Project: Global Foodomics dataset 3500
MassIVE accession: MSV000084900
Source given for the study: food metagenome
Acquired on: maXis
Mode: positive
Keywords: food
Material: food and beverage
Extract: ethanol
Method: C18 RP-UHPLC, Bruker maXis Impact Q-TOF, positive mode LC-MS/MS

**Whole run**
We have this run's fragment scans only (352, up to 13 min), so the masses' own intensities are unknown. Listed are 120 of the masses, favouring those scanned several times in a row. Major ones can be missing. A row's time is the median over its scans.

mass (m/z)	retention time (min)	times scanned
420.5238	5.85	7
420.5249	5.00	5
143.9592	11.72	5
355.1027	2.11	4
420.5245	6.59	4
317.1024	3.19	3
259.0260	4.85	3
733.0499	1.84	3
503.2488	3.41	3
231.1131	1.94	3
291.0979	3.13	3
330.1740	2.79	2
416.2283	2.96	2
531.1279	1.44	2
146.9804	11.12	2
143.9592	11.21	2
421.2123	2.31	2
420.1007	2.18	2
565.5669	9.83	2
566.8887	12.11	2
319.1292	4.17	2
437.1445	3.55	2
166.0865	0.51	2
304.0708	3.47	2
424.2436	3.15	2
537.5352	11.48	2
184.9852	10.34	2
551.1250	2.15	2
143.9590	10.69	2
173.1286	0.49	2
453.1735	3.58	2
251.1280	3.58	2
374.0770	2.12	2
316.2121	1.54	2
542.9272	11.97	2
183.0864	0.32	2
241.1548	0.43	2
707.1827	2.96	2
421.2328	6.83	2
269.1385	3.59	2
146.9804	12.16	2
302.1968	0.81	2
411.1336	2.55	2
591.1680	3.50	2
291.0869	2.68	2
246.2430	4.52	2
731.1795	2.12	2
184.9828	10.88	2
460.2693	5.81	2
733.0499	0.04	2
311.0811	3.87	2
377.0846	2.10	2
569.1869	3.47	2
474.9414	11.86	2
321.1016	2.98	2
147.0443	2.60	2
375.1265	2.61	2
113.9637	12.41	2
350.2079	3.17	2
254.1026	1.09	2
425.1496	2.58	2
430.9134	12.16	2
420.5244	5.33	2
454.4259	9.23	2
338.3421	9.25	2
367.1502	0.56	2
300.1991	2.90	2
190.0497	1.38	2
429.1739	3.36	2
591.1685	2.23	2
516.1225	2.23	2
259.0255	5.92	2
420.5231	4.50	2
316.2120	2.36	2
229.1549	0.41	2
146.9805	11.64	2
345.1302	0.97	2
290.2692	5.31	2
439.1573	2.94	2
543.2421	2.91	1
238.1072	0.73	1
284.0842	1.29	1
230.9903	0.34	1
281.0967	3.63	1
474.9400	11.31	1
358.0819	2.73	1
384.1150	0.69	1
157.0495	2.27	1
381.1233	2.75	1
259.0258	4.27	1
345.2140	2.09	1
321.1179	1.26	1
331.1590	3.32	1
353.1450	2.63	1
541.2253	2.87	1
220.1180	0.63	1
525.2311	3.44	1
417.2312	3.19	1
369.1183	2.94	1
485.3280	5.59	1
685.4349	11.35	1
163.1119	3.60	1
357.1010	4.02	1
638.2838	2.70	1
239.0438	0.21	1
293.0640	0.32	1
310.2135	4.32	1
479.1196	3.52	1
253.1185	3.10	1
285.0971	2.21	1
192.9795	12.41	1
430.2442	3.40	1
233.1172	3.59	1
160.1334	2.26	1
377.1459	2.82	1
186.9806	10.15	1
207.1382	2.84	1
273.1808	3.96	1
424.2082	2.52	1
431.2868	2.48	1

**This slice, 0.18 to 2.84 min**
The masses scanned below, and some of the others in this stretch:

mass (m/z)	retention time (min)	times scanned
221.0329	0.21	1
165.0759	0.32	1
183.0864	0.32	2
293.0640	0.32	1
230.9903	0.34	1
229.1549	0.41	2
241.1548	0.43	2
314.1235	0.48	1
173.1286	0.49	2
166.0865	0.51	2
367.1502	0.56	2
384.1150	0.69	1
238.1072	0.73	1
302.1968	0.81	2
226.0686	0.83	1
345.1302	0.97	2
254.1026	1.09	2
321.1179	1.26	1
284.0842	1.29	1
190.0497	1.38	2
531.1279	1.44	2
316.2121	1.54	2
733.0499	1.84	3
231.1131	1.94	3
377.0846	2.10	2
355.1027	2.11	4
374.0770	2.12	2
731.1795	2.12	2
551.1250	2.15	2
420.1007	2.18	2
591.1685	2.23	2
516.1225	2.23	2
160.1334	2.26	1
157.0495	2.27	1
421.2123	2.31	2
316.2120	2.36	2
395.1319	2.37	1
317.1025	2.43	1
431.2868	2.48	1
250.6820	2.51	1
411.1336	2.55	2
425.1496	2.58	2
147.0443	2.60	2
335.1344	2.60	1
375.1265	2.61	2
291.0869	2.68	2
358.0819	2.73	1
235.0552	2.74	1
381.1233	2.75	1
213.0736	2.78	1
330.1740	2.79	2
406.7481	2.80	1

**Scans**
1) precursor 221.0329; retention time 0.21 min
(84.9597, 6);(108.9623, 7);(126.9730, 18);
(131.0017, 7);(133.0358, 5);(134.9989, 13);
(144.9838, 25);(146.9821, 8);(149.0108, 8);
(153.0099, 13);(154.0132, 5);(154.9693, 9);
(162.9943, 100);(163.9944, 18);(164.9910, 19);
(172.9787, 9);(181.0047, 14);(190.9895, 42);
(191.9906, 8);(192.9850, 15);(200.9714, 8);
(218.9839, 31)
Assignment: Likely calcium adduct ion: CaC7H12NO3Na+. Estimated probability 0.58.

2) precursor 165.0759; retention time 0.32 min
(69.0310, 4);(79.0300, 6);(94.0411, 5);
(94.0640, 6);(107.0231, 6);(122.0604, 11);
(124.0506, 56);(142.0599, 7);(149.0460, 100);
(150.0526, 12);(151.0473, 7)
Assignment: Reads as siloxane background ion. Estimated probability 0.95.

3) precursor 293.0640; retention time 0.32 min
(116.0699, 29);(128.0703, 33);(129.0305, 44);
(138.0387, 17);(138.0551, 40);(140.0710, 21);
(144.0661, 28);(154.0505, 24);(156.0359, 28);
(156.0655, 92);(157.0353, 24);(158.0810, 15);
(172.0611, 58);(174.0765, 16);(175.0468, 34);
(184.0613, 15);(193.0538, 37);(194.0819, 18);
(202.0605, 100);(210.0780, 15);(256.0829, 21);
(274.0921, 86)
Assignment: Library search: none. No formula scored well. Small ions: 174.0765 C7H12NO4+, 172.0611 C7H10NO4+, 158.0810 C7H12NO3+, 156.0655 C7H10NO3+, 154.0505 C7H8NO3+, 144.0661 C6H10NO3+, 140.0710 C7H10NO2+, 138.0551 C7H8NO2+, 128.0703 C6H10NO2+.

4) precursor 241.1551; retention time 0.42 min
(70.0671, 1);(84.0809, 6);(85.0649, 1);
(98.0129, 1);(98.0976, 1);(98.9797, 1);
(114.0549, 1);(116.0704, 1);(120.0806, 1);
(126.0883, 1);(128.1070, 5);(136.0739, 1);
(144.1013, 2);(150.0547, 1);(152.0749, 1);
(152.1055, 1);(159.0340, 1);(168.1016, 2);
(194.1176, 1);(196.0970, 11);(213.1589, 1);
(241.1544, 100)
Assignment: Ion formula C12H21N2O3+; adduct and structure open. Estimated probability 0.95.
Peaks: 84.0809 = C5H10N+ | 85.0649 = C5H9O+ | 114.0549 = C5H8NO2+ | 116.0704 = C5H10NO2+ | 120.0806 = C8H10N+ | 128.1070 = C7H14NO+ | 144.1013 = C7H14NO2+ (C5H7NO lost) | 168.1016 = C9H14NO2+ (C3H7NO lost) | 194.1176 = C11H16NO2+ (CH5NO lost) | 196.0970 = C10H14NO3+ (C2H7N lost) | 241.1544 = C12H21N2O3+ precursor

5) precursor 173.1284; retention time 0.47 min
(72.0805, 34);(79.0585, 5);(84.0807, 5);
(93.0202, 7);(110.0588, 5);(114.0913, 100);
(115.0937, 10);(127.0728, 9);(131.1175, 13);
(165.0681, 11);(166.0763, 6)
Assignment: C8H17N2O2+; most likely C8H16N2O2 as [M+H]+. No structure assigned. Estimated probability 0.96.
Peaks: 72.0805 = C4H10N+ | 84.0807 = C5H10N+ (C3H7NO2 lost) | 114.0913 = C6H12NO+ (C2H5NO lost) | 131.1175 = C6H15N2O+ (C2H2O lost)
Possible structures for C8H16N2O2 [M+H]+ (probability): N-(4-acetamidobutyl)acetamide, CC(=O)NCCCCNC(C)=O: 26% | none of these: 74%

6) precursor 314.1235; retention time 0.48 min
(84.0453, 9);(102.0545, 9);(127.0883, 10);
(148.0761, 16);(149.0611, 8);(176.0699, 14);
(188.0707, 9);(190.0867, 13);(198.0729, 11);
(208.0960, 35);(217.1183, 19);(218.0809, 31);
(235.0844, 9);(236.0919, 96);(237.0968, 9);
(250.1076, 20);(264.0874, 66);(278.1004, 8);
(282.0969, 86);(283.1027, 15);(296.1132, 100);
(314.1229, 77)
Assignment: C14H20NO7+; most likely C14H19NO7 as [M+H]+. No structure assigned. Estimated probability 0.89.
Peaks: 84.0453 = C4H6NO+ | 102.0545 = C4H8NO2+ | 148.0761 = C9H10NO+ | 188.0707 = C11H10NO2+ | 190.0867 = C11H12NO2+ | 218.0809 = C12H12NO3+ | 236.0919 = C12H14NO4+ (C2H6O3 lost) | 250.1076 = C13H16NO4+ (CH2O2 + H2O lost) | 264.0874 = C13H14NO5+ | 282.0969 = C13H16NO6+ (CH4O lost) | 296.1132 = C14H18NO6+ (H2O lost) | 314.1229 = C14H20NO7+ precursor

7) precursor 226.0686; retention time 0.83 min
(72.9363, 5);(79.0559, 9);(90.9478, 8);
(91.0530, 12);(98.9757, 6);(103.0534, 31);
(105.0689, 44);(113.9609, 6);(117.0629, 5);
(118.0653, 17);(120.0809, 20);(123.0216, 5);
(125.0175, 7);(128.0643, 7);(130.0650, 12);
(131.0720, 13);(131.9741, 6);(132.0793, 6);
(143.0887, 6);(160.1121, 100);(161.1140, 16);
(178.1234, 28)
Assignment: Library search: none. No formula scored well.

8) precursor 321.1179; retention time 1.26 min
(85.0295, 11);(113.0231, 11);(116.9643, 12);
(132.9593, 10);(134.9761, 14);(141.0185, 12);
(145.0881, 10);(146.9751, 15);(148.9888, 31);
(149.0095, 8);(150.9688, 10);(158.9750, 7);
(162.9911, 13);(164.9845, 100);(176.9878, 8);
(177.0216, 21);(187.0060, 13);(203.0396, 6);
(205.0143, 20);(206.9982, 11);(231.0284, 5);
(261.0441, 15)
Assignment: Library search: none. No formula scored well. Small ions: 141.0185 C6H5O4+, 113.0231 C5H5O3+.

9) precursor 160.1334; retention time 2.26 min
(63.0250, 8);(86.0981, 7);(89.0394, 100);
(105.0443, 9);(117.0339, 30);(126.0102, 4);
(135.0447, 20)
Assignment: Ion formula probably C8H18NO2+. Some main peaks are unassigned, so the spectrum may be mixed.

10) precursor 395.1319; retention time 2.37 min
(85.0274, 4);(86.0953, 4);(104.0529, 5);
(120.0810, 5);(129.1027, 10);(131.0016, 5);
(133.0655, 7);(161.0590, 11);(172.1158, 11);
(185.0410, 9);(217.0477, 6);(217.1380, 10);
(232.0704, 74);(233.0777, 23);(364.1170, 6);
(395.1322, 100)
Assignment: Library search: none. Tentative formulas, best first: C16H23N6O2S2+ 0.08. Small ions: 129.1027 C6H13N2O+, 120.0810 C8H10N+.

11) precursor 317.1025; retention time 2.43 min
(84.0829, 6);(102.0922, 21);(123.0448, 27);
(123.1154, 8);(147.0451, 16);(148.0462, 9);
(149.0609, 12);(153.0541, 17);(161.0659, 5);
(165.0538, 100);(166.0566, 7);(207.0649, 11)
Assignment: Ion formula C17H17O6+; adduct and structure open. A better scan would help confirm this.

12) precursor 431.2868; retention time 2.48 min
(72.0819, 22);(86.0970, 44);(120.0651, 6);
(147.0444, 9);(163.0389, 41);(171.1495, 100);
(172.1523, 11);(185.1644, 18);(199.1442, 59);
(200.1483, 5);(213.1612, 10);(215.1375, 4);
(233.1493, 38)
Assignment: C20H39N4O6+; most likely C20H38N4O6 as [M+H]+. No structure assigned. Estimated probability 0.99.
Peaks: 86.0970 = C5H12N+ | 120.0651 = C4H10NO3+ | 147.0444 = C9H7O2+ | 163.0389 = C9H7O3+ | 171.1495 = C9H19N2O+ | 185.1644 = C10H21N2O+ | 199.1442 = C10H19N2O2+ | 233.1493 = C10H21N2O4+
Possible structures for C20H38N4O6 [M+H]+ (probability): CC(C)CC(NC(=O)C(NC(=O)C(N)C(C)C)C(C)C)C(=O)NC(C(=O)O)C(C)O (in silico): 8% | CCC(C)C(NC(=O)C(NC(=O)C(N)C(C)C)C(C)C)C(=O)NC(C(=O)O)C(C)O (in silico): 5% | none of these: 87%

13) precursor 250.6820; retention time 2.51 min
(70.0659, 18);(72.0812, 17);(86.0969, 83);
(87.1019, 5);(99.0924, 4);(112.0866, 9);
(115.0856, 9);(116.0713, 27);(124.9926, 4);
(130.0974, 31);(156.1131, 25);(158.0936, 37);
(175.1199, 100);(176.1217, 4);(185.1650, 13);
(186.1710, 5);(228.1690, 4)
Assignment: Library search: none. No formula scored well.

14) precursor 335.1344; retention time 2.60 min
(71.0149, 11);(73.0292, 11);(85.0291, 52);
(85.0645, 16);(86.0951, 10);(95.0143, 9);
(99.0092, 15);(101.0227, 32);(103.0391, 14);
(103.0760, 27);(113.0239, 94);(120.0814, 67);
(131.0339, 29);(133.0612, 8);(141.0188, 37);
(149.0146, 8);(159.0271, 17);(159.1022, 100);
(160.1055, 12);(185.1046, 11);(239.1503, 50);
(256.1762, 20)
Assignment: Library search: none. No formula scored well. Mass differences fit C6H8O6 to 159.1022. Small ions: 159.1022 C8H15O3+, 141.0188 C6H5O4+, 131.0339 C5H7O4+, 120.0814 C8H10N+, 113.0239 C5H5O3+, 103.0760 C5H11O2+, 103.0391 C4H7O3+, 85.0645 C5H9O+, 85.0291 C4H5O2+.

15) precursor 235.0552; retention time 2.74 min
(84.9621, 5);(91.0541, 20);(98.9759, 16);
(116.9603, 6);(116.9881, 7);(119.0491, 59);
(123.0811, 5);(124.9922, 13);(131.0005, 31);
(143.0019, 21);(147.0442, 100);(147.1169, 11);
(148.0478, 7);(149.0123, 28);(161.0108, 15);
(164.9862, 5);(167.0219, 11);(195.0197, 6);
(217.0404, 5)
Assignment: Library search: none. No formula scored well. Small ions: 91.0541 C7H7+.

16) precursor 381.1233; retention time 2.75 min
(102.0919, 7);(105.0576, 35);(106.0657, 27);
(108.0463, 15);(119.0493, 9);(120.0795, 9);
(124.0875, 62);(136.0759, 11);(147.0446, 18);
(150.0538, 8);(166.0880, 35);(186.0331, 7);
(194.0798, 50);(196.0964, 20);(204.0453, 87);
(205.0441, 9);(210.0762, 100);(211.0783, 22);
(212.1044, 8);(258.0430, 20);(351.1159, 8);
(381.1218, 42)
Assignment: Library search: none. Tentative formulas, best first: C16H21N4O5S+ 0.37. Small ions: 136.0759 C8H10NO+, 124.0875 C6H10N3+, 106.0657 C7H8N+, 102.0919 C5H12NO+.

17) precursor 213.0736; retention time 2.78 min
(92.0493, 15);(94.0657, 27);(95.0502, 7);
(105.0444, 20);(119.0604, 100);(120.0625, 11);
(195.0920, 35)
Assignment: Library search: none. No formula scored well. Small ions: 119.0604 C7H7N2+, 105.0444 C6H5N2+, 94.0657 C6H8N+, 92.0493 C6H6N+.

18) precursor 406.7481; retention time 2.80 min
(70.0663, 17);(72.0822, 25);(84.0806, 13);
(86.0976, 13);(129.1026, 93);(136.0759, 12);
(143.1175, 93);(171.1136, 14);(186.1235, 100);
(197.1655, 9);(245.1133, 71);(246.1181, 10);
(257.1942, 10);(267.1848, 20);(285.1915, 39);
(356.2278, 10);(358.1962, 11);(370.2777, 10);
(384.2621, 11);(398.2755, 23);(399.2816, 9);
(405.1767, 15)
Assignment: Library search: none. No formula scored well. Small ions: 171.1136 C8H15N2O2+, 136.0759 C8H10NO+, 129.1026 C6H13N2O+, 84.0806 C5H10N+.

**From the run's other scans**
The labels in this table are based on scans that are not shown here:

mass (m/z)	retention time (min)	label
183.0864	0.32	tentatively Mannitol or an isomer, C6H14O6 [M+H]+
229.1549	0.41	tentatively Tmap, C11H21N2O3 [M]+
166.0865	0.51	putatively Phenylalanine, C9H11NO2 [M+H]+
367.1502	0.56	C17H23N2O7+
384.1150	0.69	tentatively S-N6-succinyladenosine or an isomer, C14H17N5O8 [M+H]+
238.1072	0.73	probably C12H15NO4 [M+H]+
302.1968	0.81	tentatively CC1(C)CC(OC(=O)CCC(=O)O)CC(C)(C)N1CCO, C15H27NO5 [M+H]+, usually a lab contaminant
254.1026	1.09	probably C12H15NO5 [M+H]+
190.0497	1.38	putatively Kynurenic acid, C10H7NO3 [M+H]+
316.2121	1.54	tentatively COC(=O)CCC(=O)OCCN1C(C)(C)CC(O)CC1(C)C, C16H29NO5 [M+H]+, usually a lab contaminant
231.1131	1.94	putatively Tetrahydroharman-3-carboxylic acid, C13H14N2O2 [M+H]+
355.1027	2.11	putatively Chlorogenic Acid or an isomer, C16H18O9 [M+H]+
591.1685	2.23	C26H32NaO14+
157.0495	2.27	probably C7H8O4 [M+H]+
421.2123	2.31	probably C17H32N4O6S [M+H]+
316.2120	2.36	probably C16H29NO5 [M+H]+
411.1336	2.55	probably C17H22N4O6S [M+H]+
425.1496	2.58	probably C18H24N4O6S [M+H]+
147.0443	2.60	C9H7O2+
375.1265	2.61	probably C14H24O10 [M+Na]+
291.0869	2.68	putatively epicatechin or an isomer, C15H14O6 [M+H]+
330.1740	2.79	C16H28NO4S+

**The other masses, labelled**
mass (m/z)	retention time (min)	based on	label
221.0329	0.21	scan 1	probably a calcium adduct ion
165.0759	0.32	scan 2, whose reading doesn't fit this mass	unknown
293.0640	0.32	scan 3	unknown
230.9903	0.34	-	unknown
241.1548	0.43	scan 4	C12H21N2O3+
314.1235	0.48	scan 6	probably C14H19NO7 [M+H]+
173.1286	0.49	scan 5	probably C8H16N2O2 [M+H]+
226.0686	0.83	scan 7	unknown
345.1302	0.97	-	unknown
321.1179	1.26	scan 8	unknown
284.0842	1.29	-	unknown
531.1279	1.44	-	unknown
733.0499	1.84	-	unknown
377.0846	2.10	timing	probably [M+Na]+ of the molecule that gives 355.1027 (putatively Chlorogenic Acid or an isomer)
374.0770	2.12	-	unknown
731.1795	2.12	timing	probably [2M+Na]+ of the molecule that gives 355.1027 (putatively Chlorogenic Acid or an isomer)
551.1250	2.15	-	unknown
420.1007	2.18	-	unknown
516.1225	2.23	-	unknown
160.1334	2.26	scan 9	tentatively C8H18NO2+ (the spectrum may be mixed)
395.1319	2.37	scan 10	unknown
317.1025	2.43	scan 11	probably C17H17O6+
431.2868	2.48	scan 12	probably C20H38N4O6 [M+H]+
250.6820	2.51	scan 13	unknown
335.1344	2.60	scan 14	unknown
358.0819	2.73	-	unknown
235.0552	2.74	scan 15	unknown
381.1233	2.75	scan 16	unknown
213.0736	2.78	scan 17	unknown
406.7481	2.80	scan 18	unknown

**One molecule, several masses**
- At 2.11 min, 3 masses probably come from one molecule, putatively Chlorogenic Acid or an isomer (C16H18O9): 355.1027 [M+H]+, 377.0846 [M+Na]+ and 731.1795 [2M+Na]+.